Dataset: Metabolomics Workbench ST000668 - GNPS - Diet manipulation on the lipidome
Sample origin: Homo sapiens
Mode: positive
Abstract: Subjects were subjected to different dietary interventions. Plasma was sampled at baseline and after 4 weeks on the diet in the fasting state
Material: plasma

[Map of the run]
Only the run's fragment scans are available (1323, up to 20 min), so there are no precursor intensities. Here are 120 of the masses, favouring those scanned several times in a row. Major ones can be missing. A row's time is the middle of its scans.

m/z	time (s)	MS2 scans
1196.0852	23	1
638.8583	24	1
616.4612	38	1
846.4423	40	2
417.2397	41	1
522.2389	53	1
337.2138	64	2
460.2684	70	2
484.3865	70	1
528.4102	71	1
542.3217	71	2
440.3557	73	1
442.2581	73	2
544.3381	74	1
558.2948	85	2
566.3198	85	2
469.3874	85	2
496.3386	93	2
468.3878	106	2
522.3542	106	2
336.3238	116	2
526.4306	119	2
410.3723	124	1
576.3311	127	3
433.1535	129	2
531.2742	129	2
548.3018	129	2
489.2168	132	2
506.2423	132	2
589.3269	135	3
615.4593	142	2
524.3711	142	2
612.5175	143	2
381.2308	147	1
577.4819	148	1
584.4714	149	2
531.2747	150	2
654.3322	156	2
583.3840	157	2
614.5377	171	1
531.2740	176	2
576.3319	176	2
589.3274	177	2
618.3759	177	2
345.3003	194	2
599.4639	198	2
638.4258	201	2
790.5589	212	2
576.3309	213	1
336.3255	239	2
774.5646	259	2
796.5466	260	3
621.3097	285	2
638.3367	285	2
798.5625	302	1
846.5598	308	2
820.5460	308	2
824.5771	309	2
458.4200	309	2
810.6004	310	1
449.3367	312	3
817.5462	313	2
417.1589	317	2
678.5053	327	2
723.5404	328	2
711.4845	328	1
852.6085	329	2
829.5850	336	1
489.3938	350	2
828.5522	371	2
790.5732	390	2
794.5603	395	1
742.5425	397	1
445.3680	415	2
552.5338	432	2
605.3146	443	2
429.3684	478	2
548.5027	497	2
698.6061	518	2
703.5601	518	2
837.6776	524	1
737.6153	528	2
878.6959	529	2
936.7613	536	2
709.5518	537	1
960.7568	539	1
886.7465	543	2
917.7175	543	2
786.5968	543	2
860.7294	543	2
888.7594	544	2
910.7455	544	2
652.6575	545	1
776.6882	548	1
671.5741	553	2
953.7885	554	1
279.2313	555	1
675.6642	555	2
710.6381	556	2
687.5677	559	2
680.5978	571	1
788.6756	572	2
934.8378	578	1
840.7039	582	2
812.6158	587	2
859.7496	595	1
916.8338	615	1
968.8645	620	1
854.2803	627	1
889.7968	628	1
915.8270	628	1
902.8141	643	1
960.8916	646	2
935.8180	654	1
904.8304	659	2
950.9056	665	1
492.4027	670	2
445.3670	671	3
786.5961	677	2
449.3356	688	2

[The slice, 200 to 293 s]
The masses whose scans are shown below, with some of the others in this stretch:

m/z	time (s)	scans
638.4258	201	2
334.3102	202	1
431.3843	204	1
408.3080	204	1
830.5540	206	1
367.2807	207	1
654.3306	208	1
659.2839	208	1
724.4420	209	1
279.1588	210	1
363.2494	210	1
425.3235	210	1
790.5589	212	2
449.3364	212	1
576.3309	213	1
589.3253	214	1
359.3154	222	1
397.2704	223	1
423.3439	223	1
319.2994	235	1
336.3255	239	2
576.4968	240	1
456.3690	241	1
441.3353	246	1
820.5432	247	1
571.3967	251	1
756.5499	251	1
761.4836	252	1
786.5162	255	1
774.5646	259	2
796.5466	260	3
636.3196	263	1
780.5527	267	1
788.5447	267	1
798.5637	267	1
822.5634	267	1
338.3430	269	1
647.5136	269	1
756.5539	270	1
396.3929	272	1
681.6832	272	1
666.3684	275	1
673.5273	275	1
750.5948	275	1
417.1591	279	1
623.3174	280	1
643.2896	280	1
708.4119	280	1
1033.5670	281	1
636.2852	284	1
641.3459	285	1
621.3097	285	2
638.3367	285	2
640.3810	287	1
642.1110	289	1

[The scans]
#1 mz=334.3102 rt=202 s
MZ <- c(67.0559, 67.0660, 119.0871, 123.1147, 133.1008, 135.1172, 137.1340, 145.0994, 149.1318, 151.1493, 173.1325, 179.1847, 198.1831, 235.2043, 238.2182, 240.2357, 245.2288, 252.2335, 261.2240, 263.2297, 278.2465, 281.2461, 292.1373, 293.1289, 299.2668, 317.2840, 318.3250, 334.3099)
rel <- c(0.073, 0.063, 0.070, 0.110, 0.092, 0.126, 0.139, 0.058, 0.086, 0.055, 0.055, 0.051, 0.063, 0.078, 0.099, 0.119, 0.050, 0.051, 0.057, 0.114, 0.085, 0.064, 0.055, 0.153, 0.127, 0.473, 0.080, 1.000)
Ion formula C22H40NO+; adduct and structure open.

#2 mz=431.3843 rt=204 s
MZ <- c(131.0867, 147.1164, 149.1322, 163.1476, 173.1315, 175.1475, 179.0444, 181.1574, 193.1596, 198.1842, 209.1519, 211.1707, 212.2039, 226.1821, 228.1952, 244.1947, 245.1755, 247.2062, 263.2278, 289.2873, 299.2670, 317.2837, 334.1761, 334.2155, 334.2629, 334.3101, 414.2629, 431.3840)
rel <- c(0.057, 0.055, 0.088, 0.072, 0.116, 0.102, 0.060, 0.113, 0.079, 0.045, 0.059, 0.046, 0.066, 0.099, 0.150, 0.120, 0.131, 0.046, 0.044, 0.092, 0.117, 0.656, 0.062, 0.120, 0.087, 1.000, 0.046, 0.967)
Candidate ion formulas, none certain: C24H51N2O4+, score 0.22. Fragments with one fitting formula: 173.1315 C13H17+, 163.1476 C12H19+, 149.1322 C11H17+, 147.1164 C11H15+.

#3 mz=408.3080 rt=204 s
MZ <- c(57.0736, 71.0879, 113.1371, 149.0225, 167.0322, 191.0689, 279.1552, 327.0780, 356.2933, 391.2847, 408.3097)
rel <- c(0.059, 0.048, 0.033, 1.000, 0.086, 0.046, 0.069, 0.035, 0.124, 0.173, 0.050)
C24H42NO4+; most likely C24H38O4 as [M+NH4]+. No structure assigned. (p = 0.84). Class: Benzene and substituted derivatives.
Peaks:
  m/z 149.0225 C8H5O3+
  m/z 191.0689 C11H11O3+
  m/z 391.2847 C24H39O4+ (NH3 lost)
  m/z 408.3097 precursor

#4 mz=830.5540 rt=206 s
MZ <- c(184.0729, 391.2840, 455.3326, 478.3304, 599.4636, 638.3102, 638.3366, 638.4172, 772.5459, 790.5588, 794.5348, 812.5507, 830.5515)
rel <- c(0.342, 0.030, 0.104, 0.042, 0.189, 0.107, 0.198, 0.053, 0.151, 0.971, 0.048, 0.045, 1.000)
Best ion formula, uncertain: C44H81NO11P+. (p = 0.66).
Peaks:
  m/z 184.0729 C5H15NO4P+
  m/z 455.3326 C33H43O+
  m/z 478.3304 C24H49NO6P+
  m/z 638.4172 C35H61NO7P+ (C9H20O4 lost)
  m/z 772.5459 C42H79NO9P+ (C2H2O2 lost)
  m/z 794.5348 C44H77NO9P+ (2 H2O lost)
  m/z 830.5515 precursor

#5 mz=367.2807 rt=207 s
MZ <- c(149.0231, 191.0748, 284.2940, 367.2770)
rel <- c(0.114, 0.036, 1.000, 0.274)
Best ion formula, uncertain: C20H40NaO4+. This ion alone may not settle the call.

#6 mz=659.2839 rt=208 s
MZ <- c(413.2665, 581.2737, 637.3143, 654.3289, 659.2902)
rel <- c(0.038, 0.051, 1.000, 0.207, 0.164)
Best ion formula, uncertain: C33H50NaO8P2+. Much of the strong signal is not assigned to this ion.

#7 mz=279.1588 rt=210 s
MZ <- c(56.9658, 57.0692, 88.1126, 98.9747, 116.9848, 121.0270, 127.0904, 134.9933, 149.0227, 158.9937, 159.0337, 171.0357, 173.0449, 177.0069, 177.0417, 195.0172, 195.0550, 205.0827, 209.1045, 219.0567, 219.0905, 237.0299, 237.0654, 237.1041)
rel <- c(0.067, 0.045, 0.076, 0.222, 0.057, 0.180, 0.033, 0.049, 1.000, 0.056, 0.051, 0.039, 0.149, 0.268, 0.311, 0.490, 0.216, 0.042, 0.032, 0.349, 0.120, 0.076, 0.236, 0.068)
C16H23O4+; most likely C16H22O4 as [M+H]+. No structure assigned. Much of the strong signal is not assigned to this ion.

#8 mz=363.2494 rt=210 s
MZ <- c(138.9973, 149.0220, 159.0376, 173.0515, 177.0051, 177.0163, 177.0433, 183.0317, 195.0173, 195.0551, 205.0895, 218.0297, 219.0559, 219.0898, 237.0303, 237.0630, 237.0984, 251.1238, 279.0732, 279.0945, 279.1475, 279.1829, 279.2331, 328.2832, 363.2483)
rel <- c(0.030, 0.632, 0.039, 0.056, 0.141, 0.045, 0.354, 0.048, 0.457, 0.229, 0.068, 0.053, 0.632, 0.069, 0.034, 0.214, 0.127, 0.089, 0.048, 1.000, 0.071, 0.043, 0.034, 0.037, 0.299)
Ion formula C20H36NaO4+; adduct and structure open. This ion alone may not settle the call. Much of the strong signal is not assigned to this ion.

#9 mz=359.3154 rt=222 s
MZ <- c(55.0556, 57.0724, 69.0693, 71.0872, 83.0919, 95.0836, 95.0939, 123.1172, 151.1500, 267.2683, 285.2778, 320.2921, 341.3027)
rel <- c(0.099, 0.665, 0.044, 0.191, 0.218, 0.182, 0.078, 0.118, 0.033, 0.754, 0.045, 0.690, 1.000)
Likely the lipid MG 18:0 (C21H42O4, [M+H]+).

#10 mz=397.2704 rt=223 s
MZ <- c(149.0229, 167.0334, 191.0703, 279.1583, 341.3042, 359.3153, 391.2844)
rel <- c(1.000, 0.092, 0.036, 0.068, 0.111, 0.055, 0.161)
Appears at about the same time as scan 9, and the two masses fit one molecule, C21H42O4, as [M+H]+ there and [M+K]+ here. The ion is then C21H42KO4+.

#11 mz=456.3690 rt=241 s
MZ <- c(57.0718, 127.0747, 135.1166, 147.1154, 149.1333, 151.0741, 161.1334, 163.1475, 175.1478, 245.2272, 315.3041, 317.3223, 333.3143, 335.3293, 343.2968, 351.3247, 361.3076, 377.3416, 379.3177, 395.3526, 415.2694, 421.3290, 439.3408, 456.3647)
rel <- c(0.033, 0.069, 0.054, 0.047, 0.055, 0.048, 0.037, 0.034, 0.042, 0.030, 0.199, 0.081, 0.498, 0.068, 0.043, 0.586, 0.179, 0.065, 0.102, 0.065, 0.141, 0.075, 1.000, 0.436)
C26H50NO5+; most likely C26H46O5 as [M+NH4]+. No structure assigned. (p = 0.97).
Peaks:
  m/z 127.0747 C7H11O2+
  m/z 135.1166 C10H15+
  m/z 151.0741 C9H11O2+
  m/z 175.1478 C13H19+
  m/z 315.3041 C23H39+
  m/z 333.3143 C23H41O+ (C3H9NO4 lost)
  m/z 335.3293 C23H43O+ (C3H7NO4 lost)
  m/z 351.3247 C23H43O2+ (C3H7NO3 lost)
  m/z 361.3076 C24H41O2+
  m/z 377.3416 C25H45O2+ (CH5NO3 lost)
  m/z 395.3526 C25H47O3+ (CH3NO2 lost)
  m/z 421.3290 C26H45O4+ (H2O + NH3 lost)
  m/z 439.3408 C26H47O5+ (NH3 lost)
  m/z 456.3647 precursor
Possible structures for C26H46O5 [M+NH4]+ (probability):
  CCCCCCCCCCCCCCCCCC=C1CC(CO)(COC(C)=O)OC1=O: 46%
  none of these: 54%

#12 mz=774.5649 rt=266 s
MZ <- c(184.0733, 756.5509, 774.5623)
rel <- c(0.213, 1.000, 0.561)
Likely the lipid PC 34:2;O (C42H80NO9P, [M+H]+). (p = 0.75).
Peaks:
  m/z 184.0733 C5H15NO4P+
  m/z 756.5509 C42H79NO8P+ (H2O lost)
  m/z 774.5623 precursor

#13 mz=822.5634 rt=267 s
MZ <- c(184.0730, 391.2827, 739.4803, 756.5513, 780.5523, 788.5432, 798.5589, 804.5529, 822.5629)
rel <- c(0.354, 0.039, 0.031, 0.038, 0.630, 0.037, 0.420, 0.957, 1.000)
Lipid PC 38:6;O (C46H80NO9P, [M+H]+); chains and positions are not fixed. (p = 0.90).
Peaks:
  m/z 184.0730 C5H15NO4P+
  m/z 391.2827 C24H39O4+
  m/z 756.5513 C42H79NO8P+ (C4H2O lost)
  m/z 780.5523 C44H79NO8P+ (C2H2O lost)
  m/z 804.5529 C46H79NO8P+ (H2O lost)
  m/z 822.5629 precursor

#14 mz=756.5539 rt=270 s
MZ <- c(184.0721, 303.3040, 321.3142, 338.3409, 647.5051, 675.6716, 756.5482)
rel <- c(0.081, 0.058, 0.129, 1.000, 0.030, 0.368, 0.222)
Best ion formula, uncertain: C42H79NO8P+. A better scan would help confirm this. (p = 0.77).
Peaks:
  m/z 184.0721 C5H15NO4P+
  m/z 303.3040 C22H39+
  m/z 321.3142 C22H41O+
  m/z 338.3409 C22H44NO+
  m/z 756.5482 precursor
Possible structures for C42H78NO8P [M+H]+ (probability):
  CCCCCC=CCC=CCC=CCCCCCCCCC(=O)NCCOP(=O)(O)OCC(O)COC(=O)CCCCCCCCCCCCCC: 6%
  none of these: 94%

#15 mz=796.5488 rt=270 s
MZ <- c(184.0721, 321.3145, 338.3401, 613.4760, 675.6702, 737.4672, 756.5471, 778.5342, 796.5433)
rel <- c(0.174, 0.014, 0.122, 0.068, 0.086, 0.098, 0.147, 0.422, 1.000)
Elutes with scan 12, and the two masses fit one molecule, C42H80NO9P, as [M+H]+ there and [M+Na]+ here. Without that clue: Best ion formula, uncertain: C44H79NO9P+. A better scan would help confirm this. (p = 0.72).
Peaks:
  m/z 184.0721 C5H15NO4P+
  m/z 338.3401 C22H44NO+
  m/z 778.5342 C44H77NO8P+ (H2O lost)
  m/z 796.5433 precursor

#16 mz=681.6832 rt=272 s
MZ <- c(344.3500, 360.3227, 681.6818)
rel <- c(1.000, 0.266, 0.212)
Candidate ion formulas, none certain: C43H89N2O3+, score 0.10.

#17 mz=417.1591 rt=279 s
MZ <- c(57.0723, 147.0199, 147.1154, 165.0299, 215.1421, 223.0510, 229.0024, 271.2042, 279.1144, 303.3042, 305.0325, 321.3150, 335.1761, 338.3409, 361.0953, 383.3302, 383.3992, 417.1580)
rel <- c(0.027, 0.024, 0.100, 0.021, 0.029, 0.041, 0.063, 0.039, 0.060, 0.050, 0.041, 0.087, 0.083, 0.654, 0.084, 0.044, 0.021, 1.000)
Best ion formula, uncertain: C19H31O6P2+. A better scan would help confirm this.

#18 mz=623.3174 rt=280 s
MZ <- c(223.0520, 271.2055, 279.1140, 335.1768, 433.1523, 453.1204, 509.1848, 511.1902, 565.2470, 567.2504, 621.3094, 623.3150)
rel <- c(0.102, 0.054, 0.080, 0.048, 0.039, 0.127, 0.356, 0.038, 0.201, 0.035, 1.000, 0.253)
Best ion formula, uncertain: C33H51O7P2+. The selected precursor is its M+2 isotope peak. (p = 0.52)

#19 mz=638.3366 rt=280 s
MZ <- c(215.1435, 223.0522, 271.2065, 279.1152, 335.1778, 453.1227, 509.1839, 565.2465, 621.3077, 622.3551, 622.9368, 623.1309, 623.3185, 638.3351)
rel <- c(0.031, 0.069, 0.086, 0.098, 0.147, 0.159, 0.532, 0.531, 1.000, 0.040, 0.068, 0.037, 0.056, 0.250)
Best ion formula, uncertain: C33H54NO7P2+. (p = 0.59).
Peaks:
  m/z 223.0522 C11H12O3P+
  m/z 271.2065 C19H27O+
  m/z 453.1227 C21H27O7P2+ (C12H27N lost)
  m/z 509.1839 C25H35O7P2+ (C8H19N lost)
  m/z 565.2465 C29H43O7P2+ (C4H11N lost)
  m/z 621.3077 C33H51O7P2+ (NH3 lost)
  m/z 638.3351 precursor
Possible structures for C33H50O7P2 [M+NH4]+ (probability):
  CC(C)(C)c1ccc(OP2OCC3(CO2)COP(=O)(Oc2ccc(C(C)(C)C)cc2C(C)(C)C)OC3)c(C(C)(C)C)c1: 39%
  none of these: 61%

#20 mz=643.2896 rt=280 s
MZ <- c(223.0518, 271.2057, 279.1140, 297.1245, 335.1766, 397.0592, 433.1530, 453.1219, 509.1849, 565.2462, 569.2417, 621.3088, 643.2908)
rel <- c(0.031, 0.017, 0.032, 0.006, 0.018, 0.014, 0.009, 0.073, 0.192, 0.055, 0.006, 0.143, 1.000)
C33H50NaO7P2+; most likely C33H50O7P2 as [M+Na]+. No structure assigned. (p = 0.73).
Peaks:
  m/z 271.2057 C19H27O+
  m/z 643.2908 precursor
Possible structures for C33H50O7P2 [M+Na]+ (probability):
  CC(C)(C)c1ccc(OP2(=O)CC3(CO2)COP(=O)(Oc2ccc(C(C)(C)C)cc2C(C)(C)C)OC3)c(C(C)(C)C)c1 (in silico): 9%
  CC(C)(C)c1ccc(OP2OCC3(CO2)COP(=O)(Oc2ccc(C(C)(C)C)cc2C(C)(C)C)OC3)c(C(C)(C)C)c1: 7%
  none of these: 84%

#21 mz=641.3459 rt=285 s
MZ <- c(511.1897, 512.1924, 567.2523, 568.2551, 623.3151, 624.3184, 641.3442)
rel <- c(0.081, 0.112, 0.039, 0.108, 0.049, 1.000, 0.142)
Candidate ion formulas, none certain: C37H49F3N2O2P+, score 0.09. Precursor loses NH3 to 624.3184.

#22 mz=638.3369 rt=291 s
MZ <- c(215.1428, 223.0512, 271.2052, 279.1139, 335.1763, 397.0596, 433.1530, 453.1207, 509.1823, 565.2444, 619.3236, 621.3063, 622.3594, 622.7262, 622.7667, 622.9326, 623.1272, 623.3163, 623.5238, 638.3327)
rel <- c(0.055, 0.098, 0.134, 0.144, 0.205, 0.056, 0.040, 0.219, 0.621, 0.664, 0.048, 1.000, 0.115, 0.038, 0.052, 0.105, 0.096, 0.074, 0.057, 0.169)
Best ion formula, uncertain: C33H54NO7P2+. (p = 0.59).
Peaks:
  m/z 215.1428 C15H19O+
  m/z 223.0512 C11H12O3P+
  m/z 271.2052 C19H27O+
  m/z 279.1139 C15H20O3P+
  m/z 335.1763 C19H28O3P+
  m/z 397.0596 C17H19O7P2+
  m/z 453.1207 C21H27O7P2+ (C12H27N lost)
  m/z 509.1823 C25H35O7P2+ (C8H19N lost)
  m/z 565.2444 C29H43O7P2+ (C4H11N lost)
  m/z 621.3063 C33H51O7P2+ (NH3 lost)
  m/z 638.3327 precursor
Possible structures for C33H50O7P2 [M+NH4]+ (probability):
  CC(C)(C)c1ccc(OP2OCC3(CO2)COP(=O)(Oc2ccc(C(C)(C)C)cc2C(C)(C)C)OC3)c(C(C)(C)C)c1: 39%
  none of these: 61%

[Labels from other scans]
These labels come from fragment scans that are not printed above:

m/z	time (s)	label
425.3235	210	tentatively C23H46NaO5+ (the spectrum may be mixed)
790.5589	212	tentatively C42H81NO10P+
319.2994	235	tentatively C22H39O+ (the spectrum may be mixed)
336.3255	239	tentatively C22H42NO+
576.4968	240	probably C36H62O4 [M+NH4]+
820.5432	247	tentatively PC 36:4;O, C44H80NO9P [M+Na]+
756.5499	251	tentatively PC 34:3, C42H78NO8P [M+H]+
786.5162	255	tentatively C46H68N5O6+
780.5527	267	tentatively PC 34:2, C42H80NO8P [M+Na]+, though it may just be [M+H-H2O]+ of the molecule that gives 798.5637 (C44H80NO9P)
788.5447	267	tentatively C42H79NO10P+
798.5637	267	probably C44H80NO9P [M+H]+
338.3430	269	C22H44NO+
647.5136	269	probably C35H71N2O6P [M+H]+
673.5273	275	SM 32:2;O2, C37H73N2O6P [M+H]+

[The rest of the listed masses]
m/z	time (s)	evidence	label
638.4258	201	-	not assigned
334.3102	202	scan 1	probably C22H40NO+
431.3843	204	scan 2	not assigned
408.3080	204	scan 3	probably C24H38O4 [M+NH4]+
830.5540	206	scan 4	tentatively C44H81NO11P+
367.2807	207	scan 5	tentatively C20H40NaO4+
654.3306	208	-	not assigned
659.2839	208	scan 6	tentatively C33H50NaO8P2+ (the spectrum may be mixed)
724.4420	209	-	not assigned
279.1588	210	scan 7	probably C16H22O4 [M+H]+ (the spectrum may be mixed)
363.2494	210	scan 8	probably C20H36NaO4+ (the spectrum may be mixed)
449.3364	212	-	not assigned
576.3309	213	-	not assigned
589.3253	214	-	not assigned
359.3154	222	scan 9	likely MG 18:0, C21H42O4 [M+H]+
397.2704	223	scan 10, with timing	probably [M+K]+ of the molecule that gives 359.3154 (likely MG 18:0)
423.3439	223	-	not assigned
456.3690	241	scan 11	probably C26H46O5 [M+NH4]+
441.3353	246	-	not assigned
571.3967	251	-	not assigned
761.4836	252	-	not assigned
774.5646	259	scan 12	likely PC 34:2;O, C42H80NO9P [M+H]+
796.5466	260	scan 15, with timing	tentatively C44H79NO9P+, though it may just be [M+Na]+ of the molecule that gives 774.5646 (likely PC 34:2;O)
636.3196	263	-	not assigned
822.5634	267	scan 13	PC 38:6;O, C46H80NO9P [M+H]+
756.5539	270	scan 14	tentatively C42H79NO8P+
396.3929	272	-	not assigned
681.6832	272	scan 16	not assigned
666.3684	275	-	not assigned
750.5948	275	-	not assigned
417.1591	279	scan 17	tentatively C19H31O6P2+
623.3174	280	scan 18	perhaps an isotope peak of C33H51O7P2+
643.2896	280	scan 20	probably C33H50O7P2 [M+Na]+
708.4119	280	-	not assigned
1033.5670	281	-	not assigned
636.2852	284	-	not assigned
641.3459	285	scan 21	not assigned
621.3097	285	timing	probably [M+H]+ of the molecule that gives 643.2896 (C33H50O7P2)
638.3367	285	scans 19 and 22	tentatively C33H54NO7P2+
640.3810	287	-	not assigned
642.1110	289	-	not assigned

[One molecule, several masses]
- At 222 s, 2 masses probably come from one molecule, likely MG 18:0 (C21H42O4): 359.3154 [M+H]+ and 397.2704 [M+K]+.
- At 280 s, 2 masses probably come from one molecule, C33H50O7P2: 643.2896 [M+Na]+ and 621.3097 [M+H]+.